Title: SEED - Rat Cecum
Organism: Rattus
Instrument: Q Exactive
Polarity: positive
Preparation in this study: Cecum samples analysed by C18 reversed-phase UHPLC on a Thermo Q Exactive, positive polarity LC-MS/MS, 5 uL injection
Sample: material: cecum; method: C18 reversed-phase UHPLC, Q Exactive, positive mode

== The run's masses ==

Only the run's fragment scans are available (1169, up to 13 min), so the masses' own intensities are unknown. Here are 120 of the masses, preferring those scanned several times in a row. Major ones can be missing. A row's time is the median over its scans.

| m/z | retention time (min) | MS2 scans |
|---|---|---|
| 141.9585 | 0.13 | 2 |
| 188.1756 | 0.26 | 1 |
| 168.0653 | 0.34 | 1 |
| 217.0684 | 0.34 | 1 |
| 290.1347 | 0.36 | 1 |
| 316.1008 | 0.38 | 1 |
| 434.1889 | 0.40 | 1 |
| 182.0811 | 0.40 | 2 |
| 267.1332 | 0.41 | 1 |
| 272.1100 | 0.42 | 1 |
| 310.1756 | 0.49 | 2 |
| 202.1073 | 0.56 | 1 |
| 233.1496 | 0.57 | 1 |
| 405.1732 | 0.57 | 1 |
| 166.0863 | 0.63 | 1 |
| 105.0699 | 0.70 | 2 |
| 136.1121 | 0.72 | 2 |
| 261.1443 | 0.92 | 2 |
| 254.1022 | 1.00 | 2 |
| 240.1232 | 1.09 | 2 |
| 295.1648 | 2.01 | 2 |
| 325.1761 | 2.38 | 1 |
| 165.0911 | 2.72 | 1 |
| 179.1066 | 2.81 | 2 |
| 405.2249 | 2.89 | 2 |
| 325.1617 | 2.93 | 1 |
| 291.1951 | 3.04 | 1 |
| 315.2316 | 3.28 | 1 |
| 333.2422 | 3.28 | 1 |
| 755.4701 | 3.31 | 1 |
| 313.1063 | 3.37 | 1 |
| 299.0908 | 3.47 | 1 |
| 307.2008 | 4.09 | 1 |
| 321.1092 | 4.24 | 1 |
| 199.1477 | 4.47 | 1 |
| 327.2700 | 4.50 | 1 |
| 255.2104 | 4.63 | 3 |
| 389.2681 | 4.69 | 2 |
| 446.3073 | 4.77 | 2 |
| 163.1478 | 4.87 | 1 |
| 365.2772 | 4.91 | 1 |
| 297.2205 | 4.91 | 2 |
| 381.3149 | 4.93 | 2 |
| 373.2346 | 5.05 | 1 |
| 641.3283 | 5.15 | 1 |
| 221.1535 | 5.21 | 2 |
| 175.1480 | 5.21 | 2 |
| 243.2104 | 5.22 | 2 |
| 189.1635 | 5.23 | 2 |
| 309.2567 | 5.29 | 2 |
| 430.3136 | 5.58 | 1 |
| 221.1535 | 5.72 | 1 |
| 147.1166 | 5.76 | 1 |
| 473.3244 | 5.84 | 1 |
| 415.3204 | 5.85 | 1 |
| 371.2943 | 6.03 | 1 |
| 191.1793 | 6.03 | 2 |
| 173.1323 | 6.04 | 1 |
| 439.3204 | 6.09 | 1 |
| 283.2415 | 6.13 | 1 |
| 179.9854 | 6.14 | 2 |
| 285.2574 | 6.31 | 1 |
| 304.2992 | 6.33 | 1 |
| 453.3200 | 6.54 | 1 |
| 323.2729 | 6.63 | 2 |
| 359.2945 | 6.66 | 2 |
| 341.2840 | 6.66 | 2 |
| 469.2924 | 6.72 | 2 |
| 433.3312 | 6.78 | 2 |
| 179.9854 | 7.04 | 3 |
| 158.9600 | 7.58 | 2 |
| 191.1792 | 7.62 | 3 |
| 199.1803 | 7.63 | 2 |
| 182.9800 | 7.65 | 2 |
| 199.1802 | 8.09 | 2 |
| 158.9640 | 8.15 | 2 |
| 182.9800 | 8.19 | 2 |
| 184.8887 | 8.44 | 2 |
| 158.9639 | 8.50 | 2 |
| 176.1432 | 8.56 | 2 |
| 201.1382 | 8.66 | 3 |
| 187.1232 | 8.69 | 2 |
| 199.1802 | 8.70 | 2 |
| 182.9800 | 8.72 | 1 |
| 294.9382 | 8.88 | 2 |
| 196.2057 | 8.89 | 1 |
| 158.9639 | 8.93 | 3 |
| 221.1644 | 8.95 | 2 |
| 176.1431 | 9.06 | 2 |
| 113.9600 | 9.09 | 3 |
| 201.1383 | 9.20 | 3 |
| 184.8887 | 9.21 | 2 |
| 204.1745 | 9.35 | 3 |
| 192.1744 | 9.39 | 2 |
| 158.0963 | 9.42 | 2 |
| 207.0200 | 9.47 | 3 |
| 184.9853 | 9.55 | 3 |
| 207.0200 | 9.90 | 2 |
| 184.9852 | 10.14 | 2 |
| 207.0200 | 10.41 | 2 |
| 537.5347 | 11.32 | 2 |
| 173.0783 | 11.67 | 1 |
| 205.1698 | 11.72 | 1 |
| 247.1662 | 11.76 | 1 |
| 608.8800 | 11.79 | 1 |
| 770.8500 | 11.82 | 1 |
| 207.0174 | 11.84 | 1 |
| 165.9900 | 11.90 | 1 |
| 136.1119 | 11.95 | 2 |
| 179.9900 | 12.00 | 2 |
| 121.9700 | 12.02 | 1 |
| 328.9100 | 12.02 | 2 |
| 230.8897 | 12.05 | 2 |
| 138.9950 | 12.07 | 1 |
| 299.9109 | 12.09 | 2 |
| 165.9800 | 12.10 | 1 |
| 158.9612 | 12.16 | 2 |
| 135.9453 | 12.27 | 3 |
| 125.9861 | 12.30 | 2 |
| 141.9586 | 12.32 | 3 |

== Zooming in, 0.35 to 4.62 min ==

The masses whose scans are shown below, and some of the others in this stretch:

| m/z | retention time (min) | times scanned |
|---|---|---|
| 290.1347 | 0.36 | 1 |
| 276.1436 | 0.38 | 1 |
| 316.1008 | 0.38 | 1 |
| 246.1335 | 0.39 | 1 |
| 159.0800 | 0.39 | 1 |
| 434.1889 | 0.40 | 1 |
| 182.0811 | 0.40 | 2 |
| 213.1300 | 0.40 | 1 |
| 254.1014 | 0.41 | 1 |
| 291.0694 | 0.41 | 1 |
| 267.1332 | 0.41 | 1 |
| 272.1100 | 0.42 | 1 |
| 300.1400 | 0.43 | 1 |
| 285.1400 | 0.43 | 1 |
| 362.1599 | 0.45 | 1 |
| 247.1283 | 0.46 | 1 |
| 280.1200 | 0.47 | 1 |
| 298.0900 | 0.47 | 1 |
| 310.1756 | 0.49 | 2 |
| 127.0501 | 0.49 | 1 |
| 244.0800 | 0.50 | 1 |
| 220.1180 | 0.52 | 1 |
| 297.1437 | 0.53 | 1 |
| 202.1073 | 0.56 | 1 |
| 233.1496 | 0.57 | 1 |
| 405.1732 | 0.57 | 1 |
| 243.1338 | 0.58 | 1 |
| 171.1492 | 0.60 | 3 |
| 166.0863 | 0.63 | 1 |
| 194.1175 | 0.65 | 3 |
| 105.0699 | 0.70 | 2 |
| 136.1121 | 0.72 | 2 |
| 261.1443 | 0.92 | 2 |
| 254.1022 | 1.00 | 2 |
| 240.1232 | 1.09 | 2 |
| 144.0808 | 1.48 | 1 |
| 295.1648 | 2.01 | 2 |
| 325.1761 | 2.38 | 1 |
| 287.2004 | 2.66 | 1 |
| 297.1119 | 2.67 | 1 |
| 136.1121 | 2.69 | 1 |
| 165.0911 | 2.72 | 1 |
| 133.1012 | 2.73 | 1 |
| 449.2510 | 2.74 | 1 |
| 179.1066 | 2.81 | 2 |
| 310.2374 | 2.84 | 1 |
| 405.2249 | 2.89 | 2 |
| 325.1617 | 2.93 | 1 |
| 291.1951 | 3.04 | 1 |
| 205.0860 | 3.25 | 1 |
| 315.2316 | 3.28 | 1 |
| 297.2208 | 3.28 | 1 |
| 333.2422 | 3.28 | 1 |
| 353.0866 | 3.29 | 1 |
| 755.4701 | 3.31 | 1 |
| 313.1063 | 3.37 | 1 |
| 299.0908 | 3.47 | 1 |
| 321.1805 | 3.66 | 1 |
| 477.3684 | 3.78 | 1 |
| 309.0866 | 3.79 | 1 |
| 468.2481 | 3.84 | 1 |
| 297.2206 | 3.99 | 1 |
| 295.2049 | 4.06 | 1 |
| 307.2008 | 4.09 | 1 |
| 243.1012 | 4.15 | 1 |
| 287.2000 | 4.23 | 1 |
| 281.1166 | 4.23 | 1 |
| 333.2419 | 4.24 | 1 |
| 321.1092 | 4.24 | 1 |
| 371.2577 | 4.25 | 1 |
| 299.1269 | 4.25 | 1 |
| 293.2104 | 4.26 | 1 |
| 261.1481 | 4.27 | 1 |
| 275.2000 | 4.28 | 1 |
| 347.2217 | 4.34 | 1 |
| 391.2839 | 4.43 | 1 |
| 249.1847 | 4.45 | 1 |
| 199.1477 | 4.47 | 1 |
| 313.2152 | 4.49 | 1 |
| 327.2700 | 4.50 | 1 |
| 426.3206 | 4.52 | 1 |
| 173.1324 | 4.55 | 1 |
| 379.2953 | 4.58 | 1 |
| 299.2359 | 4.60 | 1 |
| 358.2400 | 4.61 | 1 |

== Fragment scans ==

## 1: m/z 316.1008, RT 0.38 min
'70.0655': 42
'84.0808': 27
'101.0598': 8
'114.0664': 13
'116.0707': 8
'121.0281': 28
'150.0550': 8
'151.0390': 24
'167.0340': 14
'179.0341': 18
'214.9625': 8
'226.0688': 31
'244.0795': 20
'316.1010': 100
[M+Na]+ of C11H19NO8; probably N-Acetylmuramic Acid, CC(=O)NC1C(O)OC(CO)C(O)C1OC(C)C(=O)O or a near isomer. Estimated probability 0.77. Class: Organooxygen compounds.
Possible structures for C11H19NO8 [M+Na]+ (probability):
- N-Acetylmuramic Acid, CC(=O)NC1C(O)OC(CO)C(O)C1OC(C)C(=O)O: 0.51
- CC(=O)NC1C(O)OC(CO)C(O)C1OC(=O)C(C)O: 0.03
- none of these: 0.46
Peak assignments:
- 316.1010 C11H19NNaO8+ precursor
- 244.0795 C8H15NNaO6+ (C3H4O2 lost)
- 226.0688 C8H13NNaO5+ (C3H6O3 lost)
- 179.0341 C9H7O4+
- 167.0340 C8H7O4+
- 151.0390 C8H7O3+
- 150.0550 C8H8NO2+
- 121.0281 C7H5O2+
- 116.0707 C5H10NO2+
- 101.0598 C5H9O2+
- 84.0808 C5H10N+
- 70.0655 C4H8N+

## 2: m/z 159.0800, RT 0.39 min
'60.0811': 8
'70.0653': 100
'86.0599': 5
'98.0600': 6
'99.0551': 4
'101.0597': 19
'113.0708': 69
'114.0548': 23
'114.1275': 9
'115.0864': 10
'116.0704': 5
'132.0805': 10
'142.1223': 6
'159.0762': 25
Unknown.

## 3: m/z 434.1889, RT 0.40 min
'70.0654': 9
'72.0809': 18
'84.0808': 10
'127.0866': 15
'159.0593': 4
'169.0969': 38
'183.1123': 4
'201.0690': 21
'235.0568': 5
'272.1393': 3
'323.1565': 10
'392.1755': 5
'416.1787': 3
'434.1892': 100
Ion formula probably C17H32N5O4S2+. Estimated probability 0.64.
Peak assignments:
- 434.1892 C17H32N5O4S2+ precursor
- 416.1787 C17H30N5O3S2+ (H2O lost)
- 323.1565 C12H27N4O2S2+
- 183.1123 C9H15N2O2+
- 169.0969 C8H13N2O2+
- 159.0593 C6H11N2OS+
- 127.0866 C6H11N2O+
- 84.0808 C5H10N+
- 72.0809 C4H10N+
- 70.0654 C4H8N+

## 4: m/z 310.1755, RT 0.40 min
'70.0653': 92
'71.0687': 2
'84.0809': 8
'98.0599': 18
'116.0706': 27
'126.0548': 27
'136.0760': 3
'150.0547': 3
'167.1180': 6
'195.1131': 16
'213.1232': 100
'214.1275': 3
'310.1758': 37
[M+H]+ of C15H23N3O4; probably Pro-Pro-Pro, O=C(O)C1CCCN1C(=O)C1CCCN1C(=O)C1CCCN1 or a near isomer. Estimated probability 0.79. Class: Polypeptides.
Peak assignments:
- 310.1758 C15H24N3O4+ precursor
- 213.1232 C10H17N2O3+ (C5H7NO lost)
- 195.1131 C10H15N2O2+
- 167.1180 C9H15N2O+
- 126.0548 C6H8NO2+
- 116.0706 C5H10NO2+
- 98.0599 C5H8NO+
- 84.0809 C5H10N+
- 70.0653 C4H8N+

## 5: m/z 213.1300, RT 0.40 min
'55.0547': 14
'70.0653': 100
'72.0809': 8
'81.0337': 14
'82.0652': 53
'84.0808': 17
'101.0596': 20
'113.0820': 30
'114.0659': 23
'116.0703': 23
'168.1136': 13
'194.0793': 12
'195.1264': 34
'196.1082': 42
By mass alone: 116.0703 C5H10NO2+, 81.0337 C5H5O+, 55.0547 C4H7+.

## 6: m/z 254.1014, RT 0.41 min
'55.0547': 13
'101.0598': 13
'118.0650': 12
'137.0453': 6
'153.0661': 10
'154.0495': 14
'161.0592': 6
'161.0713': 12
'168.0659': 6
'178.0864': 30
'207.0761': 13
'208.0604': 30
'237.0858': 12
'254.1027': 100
Ion formula probably C12H16NO5+. A better scan would help confirm this. Estimated probability 0.73.
Peak assignments:
- 254.1027 C12H16NO5+ precursor
- 208.0604 C10H10NO4+ (C2H6O lost)
- 178.0864 C10H12NO2+ (C2H4O3 lost)
- 168.0659 C8H10NO3+ (C4H6O2 lost)
- 161.0592 C10H9O2+ (C2H7NO3 lost)
- 154.0495 C7H8NO3+
- 137.0453 C4H9O5+
- 118.0650 C8H8N+
- 101.0598 C5H9O2+
- 55.0547 C4H7+

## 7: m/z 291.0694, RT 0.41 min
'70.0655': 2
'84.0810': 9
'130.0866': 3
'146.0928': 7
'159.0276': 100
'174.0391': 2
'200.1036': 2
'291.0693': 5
Likely Inosine, O=c1nc[nH]c2c1ncn2C1OC(CO)C(O)C1O (C10H12N4O5, [M+Na]+). Estimated probability 0.79. Class: Purine nucleosides.
Possible structures for C10H12N4O5 [M+Na]+ (probability):
- Inosine, O=c1nc[nH]c2c1ncn2C1OC(CO)C(O)C1O: 0.79
- none of these: 0.21
Peak assignments:
- 291.0693 C10H12N4NaO5+ precursor
- 159.0276 C5H4N4NaO+
- 84.0810 C5H10N+

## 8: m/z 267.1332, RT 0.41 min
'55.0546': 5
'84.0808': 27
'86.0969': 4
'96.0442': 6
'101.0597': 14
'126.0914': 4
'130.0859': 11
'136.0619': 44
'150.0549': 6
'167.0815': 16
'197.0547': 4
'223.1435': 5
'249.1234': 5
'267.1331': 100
Composition C13H19N2O4+; not identified further. Another ion of the same compound would help confirm this. Estimated probability 0.96.
Peak assignments:
- 267.1331 C13H19N2O4+ precursor
- 249.1234 C13H17N2O3+ (H2O lost)
- 223.1435 C12H19N2O2+ (CO2 lost)
- 197.0547 C8H9N2O4+ (C5H10 lost)
- 167.0815 C8H11N2O2+
- 150.0549 C8H8NO2+
- 130.0859 C6H12NO2+
- 126.0914 C7H12NO+
- 101.0597 C5H9O2+
- 96.0442 C5H6NO+
- 86.0969 C5H12N+
- 84.0808 C5H10N+
- 55.0546 C4H7+

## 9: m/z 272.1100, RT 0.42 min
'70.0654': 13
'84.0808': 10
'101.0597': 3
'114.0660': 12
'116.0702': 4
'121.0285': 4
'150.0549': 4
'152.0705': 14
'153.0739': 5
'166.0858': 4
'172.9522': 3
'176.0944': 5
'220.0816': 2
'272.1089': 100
Ion formula probably C10H19NNaO6+. Another ion of the same compound would help confirm this. Estimated probability 0.81.
Peak assignments:
- 272.1089 C10H19NNaO6+ precursor
- 220.0816 C8H14NO6+ (C2H5Na lost)
- 166.0858 C9H12NO2+
- 152.0705 C8H10NO2+
- 150.0549 C8H8NO2+
- 121.0285 C7H5O2+
- 101.0597 C5H9O2+
- 84.0808 C5H10N+
- 70.0654 C4H8N+

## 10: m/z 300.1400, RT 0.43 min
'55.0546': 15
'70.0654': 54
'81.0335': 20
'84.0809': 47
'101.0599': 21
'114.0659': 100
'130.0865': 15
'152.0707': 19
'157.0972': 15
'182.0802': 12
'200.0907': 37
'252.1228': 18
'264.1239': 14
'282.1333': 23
By mass alone: 101.0599 C5H9O2+, 84.0809 C5H10N+, 81.0335 C5H5O+, 70.0654 C4H8N+, 55.0546 C4H7+. Commonly read as 84.0809 (lysine or pipecolate immonium), 70.0654 (proline immonium), though other structures fit.

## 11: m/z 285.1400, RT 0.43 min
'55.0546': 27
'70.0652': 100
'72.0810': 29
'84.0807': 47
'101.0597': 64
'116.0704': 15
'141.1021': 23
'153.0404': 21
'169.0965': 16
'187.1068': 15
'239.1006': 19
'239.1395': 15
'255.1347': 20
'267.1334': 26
By mass alone: 141.1021 C7H13N2O+, 116.0704 C5H10NO2+, 84.0807 C5H10N+, 72.0810 C4H10N+, 70.0652 C4H8N+, 55.0546 C4H7+. Commonly read as 84.0807 (lysine or pipecolate immonium), 70.0652 (proline immonium), though other structures fit.

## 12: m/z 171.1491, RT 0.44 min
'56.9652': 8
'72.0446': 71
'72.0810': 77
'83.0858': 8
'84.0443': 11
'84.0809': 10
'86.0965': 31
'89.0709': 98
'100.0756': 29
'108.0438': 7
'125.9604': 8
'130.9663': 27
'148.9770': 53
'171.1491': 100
Ion C9H19N2O+, likely [M+H]+ of C9H18N2O; structure open. A better scan would help confirm this. Estimated probability 0.80.
Peak assignments:
- 171.1491 C9H19N2O+ precursor
- 100.0756 C5H10NO+ (C4H9N lost)
- 89.0709 C3H9N2O+ (C6H10 lost)
- 86.0965 C5H12N+ (C4H7NO lost)
- 84.0809 C5H10N+ (C4H9NO lost)
- 84.0443 C4H6NO+ (C5H13N lost)
- 83.0858 C6H11+ (C3H8N2O lost)
- 72.0810 C4H10N+ (C5H9NO lost)
- 72.0446 C3H6NO+ (C6H13N lost)

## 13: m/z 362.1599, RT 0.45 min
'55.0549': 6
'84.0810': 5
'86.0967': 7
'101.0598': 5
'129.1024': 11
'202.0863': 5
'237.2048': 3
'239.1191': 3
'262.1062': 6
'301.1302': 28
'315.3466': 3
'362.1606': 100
By mass alone: 129.1024 C6H13N2O+, 101.0598 C5H9O2+, 86.0967 C5H12N+, 84.0810 C5H10N+, 55.0549 C4H7+. Commonly read as 86.0967 (leucine or isoleucine immonium), 84.0810 (lysine or pipecolate immonium), though other structures fit.

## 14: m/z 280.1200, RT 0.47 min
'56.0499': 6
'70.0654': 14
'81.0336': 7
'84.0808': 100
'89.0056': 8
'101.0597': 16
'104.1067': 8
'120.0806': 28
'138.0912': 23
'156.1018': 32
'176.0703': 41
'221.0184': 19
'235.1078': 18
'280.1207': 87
Candidate ion formulas, none certain: C11H22NO5S+, score 0.52. The first would be C11H21NO5S as [M+H]+. Under C11H22NO5S+: assigned ions: 176.0703 C10H10NO2+, 156.1018 C8H14NO2+, 138.0912 C8H12NO+, 120.0806 C8H10N+, 104.1067 C5H14NO+, 101.0597 C5H9O2+, 89.0056 C3H5OS+, 84.0808 C5H10N+, 81.0336 C5H5O+, 70.0654 C4H8N+, 56.0499 C3H6N+.

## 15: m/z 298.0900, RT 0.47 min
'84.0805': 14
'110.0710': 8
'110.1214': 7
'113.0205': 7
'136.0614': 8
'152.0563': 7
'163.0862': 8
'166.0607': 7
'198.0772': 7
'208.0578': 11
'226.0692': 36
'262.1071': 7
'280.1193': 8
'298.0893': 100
Ion C11H17NNaO7+, likely [M+Na]+ of C11H17NO7; structure open. Estimated probability 0.78.
Possible structures for C11H17NO7 [M+Na]+ (probability):
- CC(O)=NC1C2OCC(O2)C(O)C1OC(C)C(=O)O: 0.37
- CC(=O)NC1C2COC(O2)C(O)C1OC(C)C(=O)O: 0.09
- C=CC(=O)N(C(C)=O)C1C(O)OC(CO)C(O)C1O: 0.06
- none of these: 0.48
Peak assignments:
- 298.0893 C11H17NNaO7+ precursor
- 226.0692 C8H13NNaO5+ (C3H4O2 lost)
- 208.0578 C8H11NNaO4+ (C3H6O3 lost)
- 113.0205 C3H6NaO3+
- 84.0805 C5H10N+

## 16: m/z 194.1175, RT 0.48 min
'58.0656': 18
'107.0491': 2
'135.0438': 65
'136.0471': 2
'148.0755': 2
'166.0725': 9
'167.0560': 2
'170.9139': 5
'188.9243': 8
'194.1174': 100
[M]+ of C11H16NO2; best candidate, uncertain: (4-carboxyphenyl)methyl-trimethylazanium, C[N+](C)(C)Cc1ccc(C(=O)O)cc1. Estimated probability 0.55.
Possible structures for C11H16NO2 [M]+ (probability):
- (4-carboxyphenyl)methyl-trimethylazanium, C[N+](C)(C)Cc1ccc(C(=O)O)cc1: 0.55
- (3-carboxyphenyl)methyl-trimethylazanium, C[N+](C)(C)Cc1cccc(C(=O)O)c1: 0.06
- none of these: 0.39
Peak assignments:
- 194.1174 C11H16NO2+ precursor
- 135.0438 C8H7O2+ (C3H9N lost)
- 58.0656 C3H8N+

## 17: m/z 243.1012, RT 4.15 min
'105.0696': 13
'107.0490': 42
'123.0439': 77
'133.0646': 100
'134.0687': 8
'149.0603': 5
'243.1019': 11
[M+H]+ of Equol (C15H14O3); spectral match. Oc1ccc(C2COc3cc(O)ccc3C2)cc1.
Peak assignments:
- 243.1019 C15H15O3+ precursor
- 149.0603 C9H9O2+ (C6H6O lost)
- 133.0646 C9H9O+
- 123.0439 C7H7O2+
- 107.0490 C7H7O+ hydroxybenzyl
- 105.0696 C8H9+

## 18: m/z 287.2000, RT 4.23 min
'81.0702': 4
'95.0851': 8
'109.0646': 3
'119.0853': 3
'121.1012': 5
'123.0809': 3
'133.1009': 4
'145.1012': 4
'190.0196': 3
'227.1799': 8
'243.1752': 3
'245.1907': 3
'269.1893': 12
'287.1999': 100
Composition C19H27O2+; not identified further. Estimated probability 0.99.
Possible structures for C19H26O2 [M+H]+ (probability):
- CC12CCC3C(CCC4CC(=O)CCC43C)C1=CC(=O)C2: 0.25
- androst-5-ene-3,17-dione, CC12CCC3C(CC=C4CC(=O)CCC43C)C1CCC2=O: 0.09
- CCC12CCC3C4CCC(=O)C=C4CCC3C1CCC2=O: 0.06
- CC12CCCC1C1CCC3CC(=O)C=CC3(C)C1C(=O)C2: 0.05
- none of these: 0.55
Peak assignments:
- 287.1999 C19H27O2+ precursor
- 269.1893 C19H25O+ (H2O lost)
- 245.1907 C17H25O+ (C2H2O lost)
- 243.1752 C17H23O+ (C2H4O lost)
- 227.1799 C17H23+ (C2H4O2 lost)
- 145.1012 C11H13+
- 133.1009 C10H13+
- 123.0809 C8H11O+
- 121.1012 C9H13+
- 119.0853 C9H11+
- 109.0646 C7H9O+
- 95.0851 C7H11+
- 81.0702 C6H9+

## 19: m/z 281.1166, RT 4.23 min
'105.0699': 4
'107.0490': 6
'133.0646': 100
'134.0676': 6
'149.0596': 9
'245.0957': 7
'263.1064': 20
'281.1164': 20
Composition C18H17O3+; not identified further. Estimated probability 0.98. Class: Furanoid lignans.
Peak assignments:
- 281.1164 C18H17O3+ precursor
- 263.1064 C18H15O2+ (H2O lost)
- 245.0957 C18H13O+ (2 H2O lost)
- 149.0596 C9H9O2+
- 133.0646 C9H9O+
- 107.0490 C7H7O+

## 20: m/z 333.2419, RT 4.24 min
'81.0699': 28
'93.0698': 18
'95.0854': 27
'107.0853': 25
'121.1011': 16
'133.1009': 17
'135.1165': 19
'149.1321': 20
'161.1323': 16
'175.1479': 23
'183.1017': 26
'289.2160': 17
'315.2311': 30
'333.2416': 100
Composition C21H33O3+; not identified further. Estimated probability 1.00.
Peak assignments:
- 333.2416 C21H33O3+ precursor
- 315.2311 C21H31O2+ (H2O lost)
- 289.2160 C19H29O2+ (C2H4O lost)
- 183.1017 C10H15O3+
- 175.1479 C13H19+
- 161.1323 C12H17+
- 149.1321 C11H17+
- 135.1165 C10H15+
- 133.1009 C10H13+
- 121.1011 C9H13+
- 107.0853 C8H11+
- 95.0854 C7H11+
- 93.0698 C7H9+
- 81.0699 C6H9+

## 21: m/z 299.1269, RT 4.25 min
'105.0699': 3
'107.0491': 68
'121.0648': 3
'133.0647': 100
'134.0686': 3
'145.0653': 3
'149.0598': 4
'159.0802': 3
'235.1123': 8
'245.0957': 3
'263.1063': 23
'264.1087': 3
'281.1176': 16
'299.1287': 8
[M+H]+, C18H18O4, O=C1OCC(Cc2cccc(O)c2)C1Cc1cccc(O)c1, Enterolactone [level 2]. (Lignans, neolignans and related compounds / Furanoid lignans).
Peak assignments:
- 299.1287 C18H19O4+ precursor
- 281.1176 C18H17O3+ (H2O lost)
- 263.1063 C18H15O2+ (2 H2O lost)
- 245.0957 C18H13O+ (3 H2O lost)
- 235.1123 C17H15O+ (CH2O2 + H2O lost)
- 159.0802 C11H11O+
- 149.0598 C9H9O2+
- 145.0653 C10H9O+
- 133.0647 C9H9O+
- 121.0648 C8H9O+
- 107.0491 C7H7O+
- 105.0699 C8H9+

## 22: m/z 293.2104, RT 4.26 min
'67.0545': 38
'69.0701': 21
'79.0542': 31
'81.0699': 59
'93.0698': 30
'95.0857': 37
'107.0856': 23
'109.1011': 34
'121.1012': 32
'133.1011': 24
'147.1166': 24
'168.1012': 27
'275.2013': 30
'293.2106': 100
Composition C18H29O3+; not identified further. Estimated probability 1.00. Class: Fatty Acyls.
Peak assignments:
- 293.2106 C18H29O3+ precursor
- 275.2013 C18H27O2+ (H2O lost)
- 147.1166 C11H15+
- 133.1011 C10H13+
- 121.1012 C9H13+
- 109.1011 C8H13+
- 107.0856 C8H11+
- 95.0857 C7H11+
- 93.0698 C7H9+
- 81.0699 C6H9+
- 79.0542 C6H7+
- 69.0701 C5H9+
- 67.0545 C5H7+

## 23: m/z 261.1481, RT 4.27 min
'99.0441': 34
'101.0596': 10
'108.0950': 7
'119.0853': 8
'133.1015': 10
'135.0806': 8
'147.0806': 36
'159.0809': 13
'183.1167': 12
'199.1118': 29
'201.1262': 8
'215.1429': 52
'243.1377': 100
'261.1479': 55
Composition C16H21O3+; not identified further. Estimated probability 1.00.
Peak assignments:
- 261.1479 C16H21O3+ precursor
- 243.1377 C16H19O2+ (H2O lost)
- 215.1429 C15H19O+ (CH2O2 lost)
- 199.1118 C14H15O+ (C2H6O2 lost)
- 183.1167 C14H15+ (C2H6O3 lost)
- 159.0809 C11H11O+
- 147.0806 C10H11O+
- 135.0806 C9H11O+
- 133.1015 C10H13+
- 119.0853 C9H11+
- 101.0596 C5H9O2+
- 99.0441 C5H7O2+

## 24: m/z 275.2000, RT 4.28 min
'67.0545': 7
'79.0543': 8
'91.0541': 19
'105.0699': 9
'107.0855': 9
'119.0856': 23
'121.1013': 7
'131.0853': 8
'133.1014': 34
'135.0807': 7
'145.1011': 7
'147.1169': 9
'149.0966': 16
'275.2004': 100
Composition C18H27O2+; not identified further. Estimated probability 1.00. Class: Fatty Acyls.
Peak assignments:
- 275.2004 C18H27O2+ precursor
- 149.0966 C10H13O+
- 147.1169 C11H15+
- 145.1011 C11H13+
- 135.0807 C9H11O+
- 133.1014 C10H13+
- 131.0853 C10H11+
- 121.1013 C9H13+
- 119.0856 C9H11+
- 107.0855 C8H11+
- 105.0699 C8H9+
- 91.0541 C7H7+
- 79.0543 C6H7+
- 67.0545 C5H7+

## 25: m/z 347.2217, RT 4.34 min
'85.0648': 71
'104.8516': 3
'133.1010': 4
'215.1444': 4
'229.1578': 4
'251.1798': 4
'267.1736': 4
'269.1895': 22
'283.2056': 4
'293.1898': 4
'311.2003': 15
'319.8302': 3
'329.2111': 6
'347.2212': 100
Ion C21H31O4+, likely [M+H]+ of C21H30O4; structure open. Estimated probability 0.96. Class: Steroids and steroid derivatives.
Possible structures for C21H30O4 [M+H]+ (probability):
- CC(=O)C1CCC2C3=CC(=O)C4CC(O)CCC4(C)C3C(O)CC12C: 0.11
- CC(=O)C1CCC2C3=CC(=O)C4CC(O)C(O)CC4(C)C3CCC12C: 0.06
- CC(=O)C1CCC2C3C(=O)C=C4CC(O)CCC4(C)C3C(O)CC12C: 0.05
- CC(=O)C1CCC2C3CC(O)C4=CC(=O)CC(O)C4(C)C3CCC12C: 0.04
- none of these: 0.74
Peak assignments:
- 347.2212 C21H31O4+ precursor
- 329.2111 C21H29O3+ (H2O lost)
- 311.2003 C21H27O2+ (2 H2O lost)
- 293.1898 C21H25O+ (3 H2O lost)
- 283.2056 C20H27O+ (CH2O2 + H2O lost)
- 269.1895 C19H25O+ (C2H6O3 lost)
- 267.1736 C19H23O+
- 251.1798 C19H23+
- 229.1578 C16H21O+
- 133.1010 C10H13+
- 85.0648 C5H9O+

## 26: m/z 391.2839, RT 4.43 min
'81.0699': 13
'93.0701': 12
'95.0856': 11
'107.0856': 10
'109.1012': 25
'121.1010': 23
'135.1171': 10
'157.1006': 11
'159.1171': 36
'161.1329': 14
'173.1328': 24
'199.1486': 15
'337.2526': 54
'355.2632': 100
Composition C24H39O4+; not identified further. Estimated probability 1.00.
Peak assignments:
- 355.2632 C24H35O2+ (2 H2O lost)
- 337.2526 C24H33O+ (3 H2O lost)
- 199.1486 C15H19+
- 173.1328 C13H17+
- 161.1329 C12H17+
- 159.1171 C12H15+
- 157.1006 C12H13+
- 135.1171 C10H15+
- 121.1010 C9H13+
- 109.1012 C8H13+
- 107.0856 C8H11+
- 95.0856 C7H11+
- 93.0701 C7H9+
- 81.0699 C6H9+

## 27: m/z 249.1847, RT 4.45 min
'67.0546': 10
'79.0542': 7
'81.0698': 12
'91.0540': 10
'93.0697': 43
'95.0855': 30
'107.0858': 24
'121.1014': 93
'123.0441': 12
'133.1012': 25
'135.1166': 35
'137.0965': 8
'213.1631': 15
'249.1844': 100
Composition C16H25O2+; not identified further. Estimated probability 1.00.
Peak assignments:
- 249.1844 C16H25O2+ precursor
- 213.1631 C16H21+ (2 H2O lost)
- 137.0965 C9H13O+
- 135.1166 C10H15+
- 133.1012 C10H13+
- 123.0441 C7H7O2+
- 121.1014 C9H13+
- 107.0858 C8H11+
- 95.0855 C7H11+
- 93.0697 C7H9+
- 91.0540 C7H7+
- 81.0698 C6H9+
- 79.0542 C6H7+
- 67.0546 C5H7+

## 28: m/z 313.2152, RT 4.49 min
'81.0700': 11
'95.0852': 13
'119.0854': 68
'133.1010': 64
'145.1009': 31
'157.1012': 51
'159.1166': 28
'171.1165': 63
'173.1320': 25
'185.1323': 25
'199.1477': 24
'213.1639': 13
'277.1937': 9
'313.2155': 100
Ion formula probably C21H29O2+. Estimated probability 0.81.
Peak assignments:
- 313.2155 C21H29O2+ precursor
- 277.1937 C21H25+ (2 H2O lost)
- 213.1639 C16H21+
- 199.1477 C15H19+
- 185.1323 C14H17+
- 173.1320 C13H17+
- 171.1165 C13H15+
- 159.1166 C12H15+
- 157.1012 C12H13+
- 145.1009 C11H13+
- 133.1010 C10H13+
- 119.0854 C9H11+
- 95.0852 C7H11+
- 81.0700 C6H9+

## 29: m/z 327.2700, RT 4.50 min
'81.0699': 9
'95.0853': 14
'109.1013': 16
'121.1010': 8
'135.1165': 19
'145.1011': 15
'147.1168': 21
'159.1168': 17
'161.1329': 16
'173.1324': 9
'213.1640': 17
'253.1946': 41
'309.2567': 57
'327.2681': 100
Composition C23H35O+; not identified further. Estimated probability 0.99. Class: Steroids and steroid derivatives.
Possible structures (probability):
- CC(=O)C(C)C1CCC2C3CC=C4CC(O)CCC4(C)C3CCC12C as [M+H-H2O]+: 0.08
- C#CC(C)C1CCC2C3CC=C4CC(O)CCC4(C)C3CCC12C as [M+H]+: 0.07
- none of these: 0.85
Peak assignments:
- 327.2681 C23H35O+ precursor
- 309.2567 C23H33+ (H2O lost)
- 253.1946 C19H25+ (C4H10O lost)
- 213.1640 C16H21+
- 173.1324 C13H17+
- 161.1329 C12H17+
- 159.1168 C12H15+
- 147.1168 C11H15+
- 145.1011 C11H13+
- 135.1165 C10H15+
- 121.1010 C9H13+
- 109.1013 C8H13+
- 95.0853 C7H11+
- 81.0699 C6H9+

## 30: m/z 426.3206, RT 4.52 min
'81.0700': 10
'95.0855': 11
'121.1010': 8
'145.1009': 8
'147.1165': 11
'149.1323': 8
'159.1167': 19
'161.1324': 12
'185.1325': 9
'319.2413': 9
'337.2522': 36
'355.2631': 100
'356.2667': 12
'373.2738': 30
Tentative: cholic acid (C24H40O5, [M+NH4]+), CC(CCC(=O)O)C1CCC2C3C(O)CC4CC(O)CCC4(C)C3CC(O)C12C, or a close isomer.
Peak assignments:
- 373.2738 C24H37O3+ (2 H2O + NH3 lost)
- 355.2631 C24H35O2+
- 337.2522 C24H33O+
- 185.1325 C14H17+
- 161.1324 C12H17+
- 159.1167 C12H15+
- 149.1323 C11H17+
- 147.1165 C11H15+
- 145.1009 C11H13+
- 121.1010 C9H13+
- 95.0855 C7H11+
- 81.0700 C6H9+

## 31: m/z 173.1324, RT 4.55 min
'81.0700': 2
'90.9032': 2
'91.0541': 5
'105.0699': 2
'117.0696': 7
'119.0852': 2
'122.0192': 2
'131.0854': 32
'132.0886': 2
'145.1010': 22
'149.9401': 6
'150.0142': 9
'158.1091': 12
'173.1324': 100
Composition C13H17+; not identified further. Estimated probability 1.00.
Possible structures (probability):
- 4,6,7-trimethyl-1,2,3,4-tetrahydronaphthalen-1-ol, Cc1cc2c(cc1C)C(O)CCC2C as [M+H-H2O]+: 0.10
- 2,2,4,7-tetramethyl-1,3-dihydroinden-1-ol, Cc1ccc(C)c2c1CC(C)(C)C2O as [M+H-H2O]+: 0.04
- 1,1,6-Trimethyl-1,2-dihydronaphthalene, Cc1ccc2c(c1)C=CCC2(C)C as [M+H]+: 0.03
- none of these: 0.83
Peak assignments:
- 173.1324 C13H17+ precursor
- 158.1091 C12H14+•
- 145.1010 C11H13+ (C2H4 lost)
- 131.0854 C10H11+ (C3H6 lost)
- 119.0852 C9H11+ (C4H6 lost)
- 117.0696 C9H9+ (C4H8 lost)
- 105.0699 C8H9+ (C5H8 lost)
- 91.0541 C7H7+ (C6H10 lost)
- 81.0700 C6H9+ (C7H8 lost)

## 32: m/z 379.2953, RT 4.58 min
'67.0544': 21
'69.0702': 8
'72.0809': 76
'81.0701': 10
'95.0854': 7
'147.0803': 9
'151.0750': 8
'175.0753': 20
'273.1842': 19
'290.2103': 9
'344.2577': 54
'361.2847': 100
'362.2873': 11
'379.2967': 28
Ion C22H39N2O3+, likely [M+H]+ of C22H38N2O3; structure open. Estimated probability 0.90.
Peak assignments:
- 379.2967 C22H39N2O3+ precursor
- 361.2847 C22H37N2O2+ (H2O lost)
- 344.2577 C22H34NO2+ (H2O + NH3 lost)
- 290.2103 C18H28NO2+ (C4H11NO lost)
- 175.0753 C11H11O2+
- 151.0750 C9H11O2+
- 147.0803 C10H11O+
- 95.0854 C7H11+
- 81.0701 C6H9+
- 72.0809 C4H10N+
- 69.0702 C5H9+
- 67.0544 C5H7+

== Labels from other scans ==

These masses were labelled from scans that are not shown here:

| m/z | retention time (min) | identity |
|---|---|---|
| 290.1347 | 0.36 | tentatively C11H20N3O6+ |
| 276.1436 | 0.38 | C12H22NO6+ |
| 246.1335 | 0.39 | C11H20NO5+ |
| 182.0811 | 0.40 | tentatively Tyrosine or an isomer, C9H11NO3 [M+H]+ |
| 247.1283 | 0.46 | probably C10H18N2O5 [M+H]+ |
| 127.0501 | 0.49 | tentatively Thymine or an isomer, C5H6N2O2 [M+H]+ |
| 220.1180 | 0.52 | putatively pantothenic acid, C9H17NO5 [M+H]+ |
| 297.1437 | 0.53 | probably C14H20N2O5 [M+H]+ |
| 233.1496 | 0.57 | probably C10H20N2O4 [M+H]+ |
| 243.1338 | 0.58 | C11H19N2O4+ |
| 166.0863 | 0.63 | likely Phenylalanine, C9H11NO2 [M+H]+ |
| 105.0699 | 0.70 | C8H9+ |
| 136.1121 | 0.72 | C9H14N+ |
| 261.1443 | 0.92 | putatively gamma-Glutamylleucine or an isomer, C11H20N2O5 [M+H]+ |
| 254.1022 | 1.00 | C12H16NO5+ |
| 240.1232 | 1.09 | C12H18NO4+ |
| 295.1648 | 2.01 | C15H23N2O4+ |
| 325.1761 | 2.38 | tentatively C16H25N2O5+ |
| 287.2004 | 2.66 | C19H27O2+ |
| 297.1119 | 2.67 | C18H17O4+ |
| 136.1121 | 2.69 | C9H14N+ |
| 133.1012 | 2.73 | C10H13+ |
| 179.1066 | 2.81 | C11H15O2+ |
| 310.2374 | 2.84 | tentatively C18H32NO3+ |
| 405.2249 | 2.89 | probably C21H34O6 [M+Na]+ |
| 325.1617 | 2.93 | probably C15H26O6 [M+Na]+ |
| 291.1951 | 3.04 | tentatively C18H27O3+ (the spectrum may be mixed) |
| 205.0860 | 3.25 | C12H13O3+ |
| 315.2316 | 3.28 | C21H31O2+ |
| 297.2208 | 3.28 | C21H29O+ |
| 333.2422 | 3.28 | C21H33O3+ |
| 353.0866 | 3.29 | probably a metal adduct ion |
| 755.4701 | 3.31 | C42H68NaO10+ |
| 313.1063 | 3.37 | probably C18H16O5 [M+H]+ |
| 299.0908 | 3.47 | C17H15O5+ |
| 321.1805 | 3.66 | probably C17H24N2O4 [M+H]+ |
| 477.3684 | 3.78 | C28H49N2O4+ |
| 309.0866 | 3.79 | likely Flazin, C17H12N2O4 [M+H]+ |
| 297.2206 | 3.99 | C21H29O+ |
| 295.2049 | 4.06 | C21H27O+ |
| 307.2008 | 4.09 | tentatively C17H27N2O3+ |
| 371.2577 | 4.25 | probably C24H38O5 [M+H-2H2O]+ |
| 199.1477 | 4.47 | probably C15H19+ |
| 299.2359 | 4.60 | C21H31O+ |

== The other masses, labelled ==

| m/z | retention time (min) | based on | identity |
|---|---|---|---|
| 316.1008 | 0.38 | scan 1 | likely N-Acetylmuramic Acid or an isomer, C11H19NO8 [M+Na]+ |
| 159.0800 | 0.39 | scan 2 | not assigned |
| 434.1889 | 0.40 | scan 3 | tentatively C17H32N5O4S2+ |
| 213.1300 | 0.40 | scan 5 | not assigned |
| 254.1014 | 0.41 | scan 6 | tentatively C12H16NO5+ |
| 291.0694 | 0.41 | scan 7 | likely Inosine, C10H12N4O5 [M+Na]+ |
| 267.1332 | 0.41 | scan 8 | probably C13H19N2O4+ |
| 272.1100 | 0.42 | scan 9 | tentatively C10H19NNaO6+ |
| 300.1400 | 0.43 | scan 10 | not assigned |
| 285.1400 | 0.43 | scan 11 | not assigned |
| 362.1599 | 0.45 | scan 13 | not assigned |
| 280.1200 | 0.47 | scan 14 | not assigned |
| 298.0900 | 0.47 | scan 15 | probably C11H17NO7 [M+Na]+ |
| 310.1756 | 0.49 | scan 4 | likely Pro-Pro-Pro or an isomer, C15H23N3O4 [M+H]+ |
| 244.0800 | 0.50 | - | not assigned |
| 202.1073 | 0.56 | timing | probably [M+H-H2O]+ of the molecule that gives 220.1180 (putatively pantothenic acid) |
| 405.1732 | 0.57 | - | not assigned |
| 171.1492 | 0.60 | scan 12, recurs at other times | probably C9H18N2O [M+H]+ (perhaps background, or a peak's tail) |
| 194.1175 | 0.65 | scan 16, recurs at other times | tentatively (4-carboxyphenyl)methyl-trimethylazanium, C11H16NO2 [M]+, usually a lab contaminant (perhaps background, or a peak's tail) |
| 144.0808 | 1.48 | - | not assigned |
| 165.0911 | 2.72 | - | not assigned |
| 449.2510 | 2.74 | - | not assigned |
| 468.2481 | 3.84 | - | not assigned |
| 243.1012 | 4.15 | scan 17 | putatively Equol, C15H14O3 [M+H]+ |
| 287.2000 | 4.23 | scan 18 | C19H27O2+ |
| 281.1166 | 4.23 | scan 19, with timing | probably [M+H-H2O]+ of the molecule that gives 299.1269 (putatively Enterolactone) |
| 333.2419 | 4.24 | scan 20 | C21H33O3+ |
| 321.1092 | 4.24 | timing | probably [M+Na]+ of the molecule that gives 299.1269 (putatively Enterolactone) |
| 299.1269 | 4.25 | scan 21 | putatively Enterolactone, C18H18O4 [M+H]+ |
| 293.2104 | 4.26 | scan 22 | C18H29O3+ |
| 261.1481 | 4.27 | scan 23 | C16H21O3+ |
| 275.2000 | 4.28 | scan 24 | C18H27O2+ |
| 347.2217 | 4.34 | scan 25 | probably C21H30O4 [M+H]+ |
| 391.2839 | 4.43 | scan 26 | C24H39O4+ |
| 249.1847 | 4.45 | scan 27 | C16H25O2+ |
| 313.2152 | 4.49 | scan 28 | tentatively C21H29O2+ |
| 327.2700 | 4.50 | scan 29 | C23H35O+ |
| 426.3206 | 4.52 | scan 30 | tentatively cholic acid or an isomer, C24H40O5 [M+NH4]+ |
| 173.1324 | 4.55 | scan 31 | C13H17+ |
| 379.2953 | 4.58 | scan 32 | probably C22H38N2O3 [M+H]+ |
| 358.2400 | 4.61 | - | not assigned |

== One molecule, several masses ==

- At 0.52 min, 2 masses probably come from one molecule, putatively pantothenic acid (C9H17NO5): 220.1180 [M+H]+ and 202.1073 [M+H-H2O]+.
- At 4.25 min, 3 masses probably come from one molecule, putatively Enterolactone (C18H18O4): 299.1269 [M+H]+, 321.1092 [M+Na]+ and 281.1166 [M+H-H2O]+.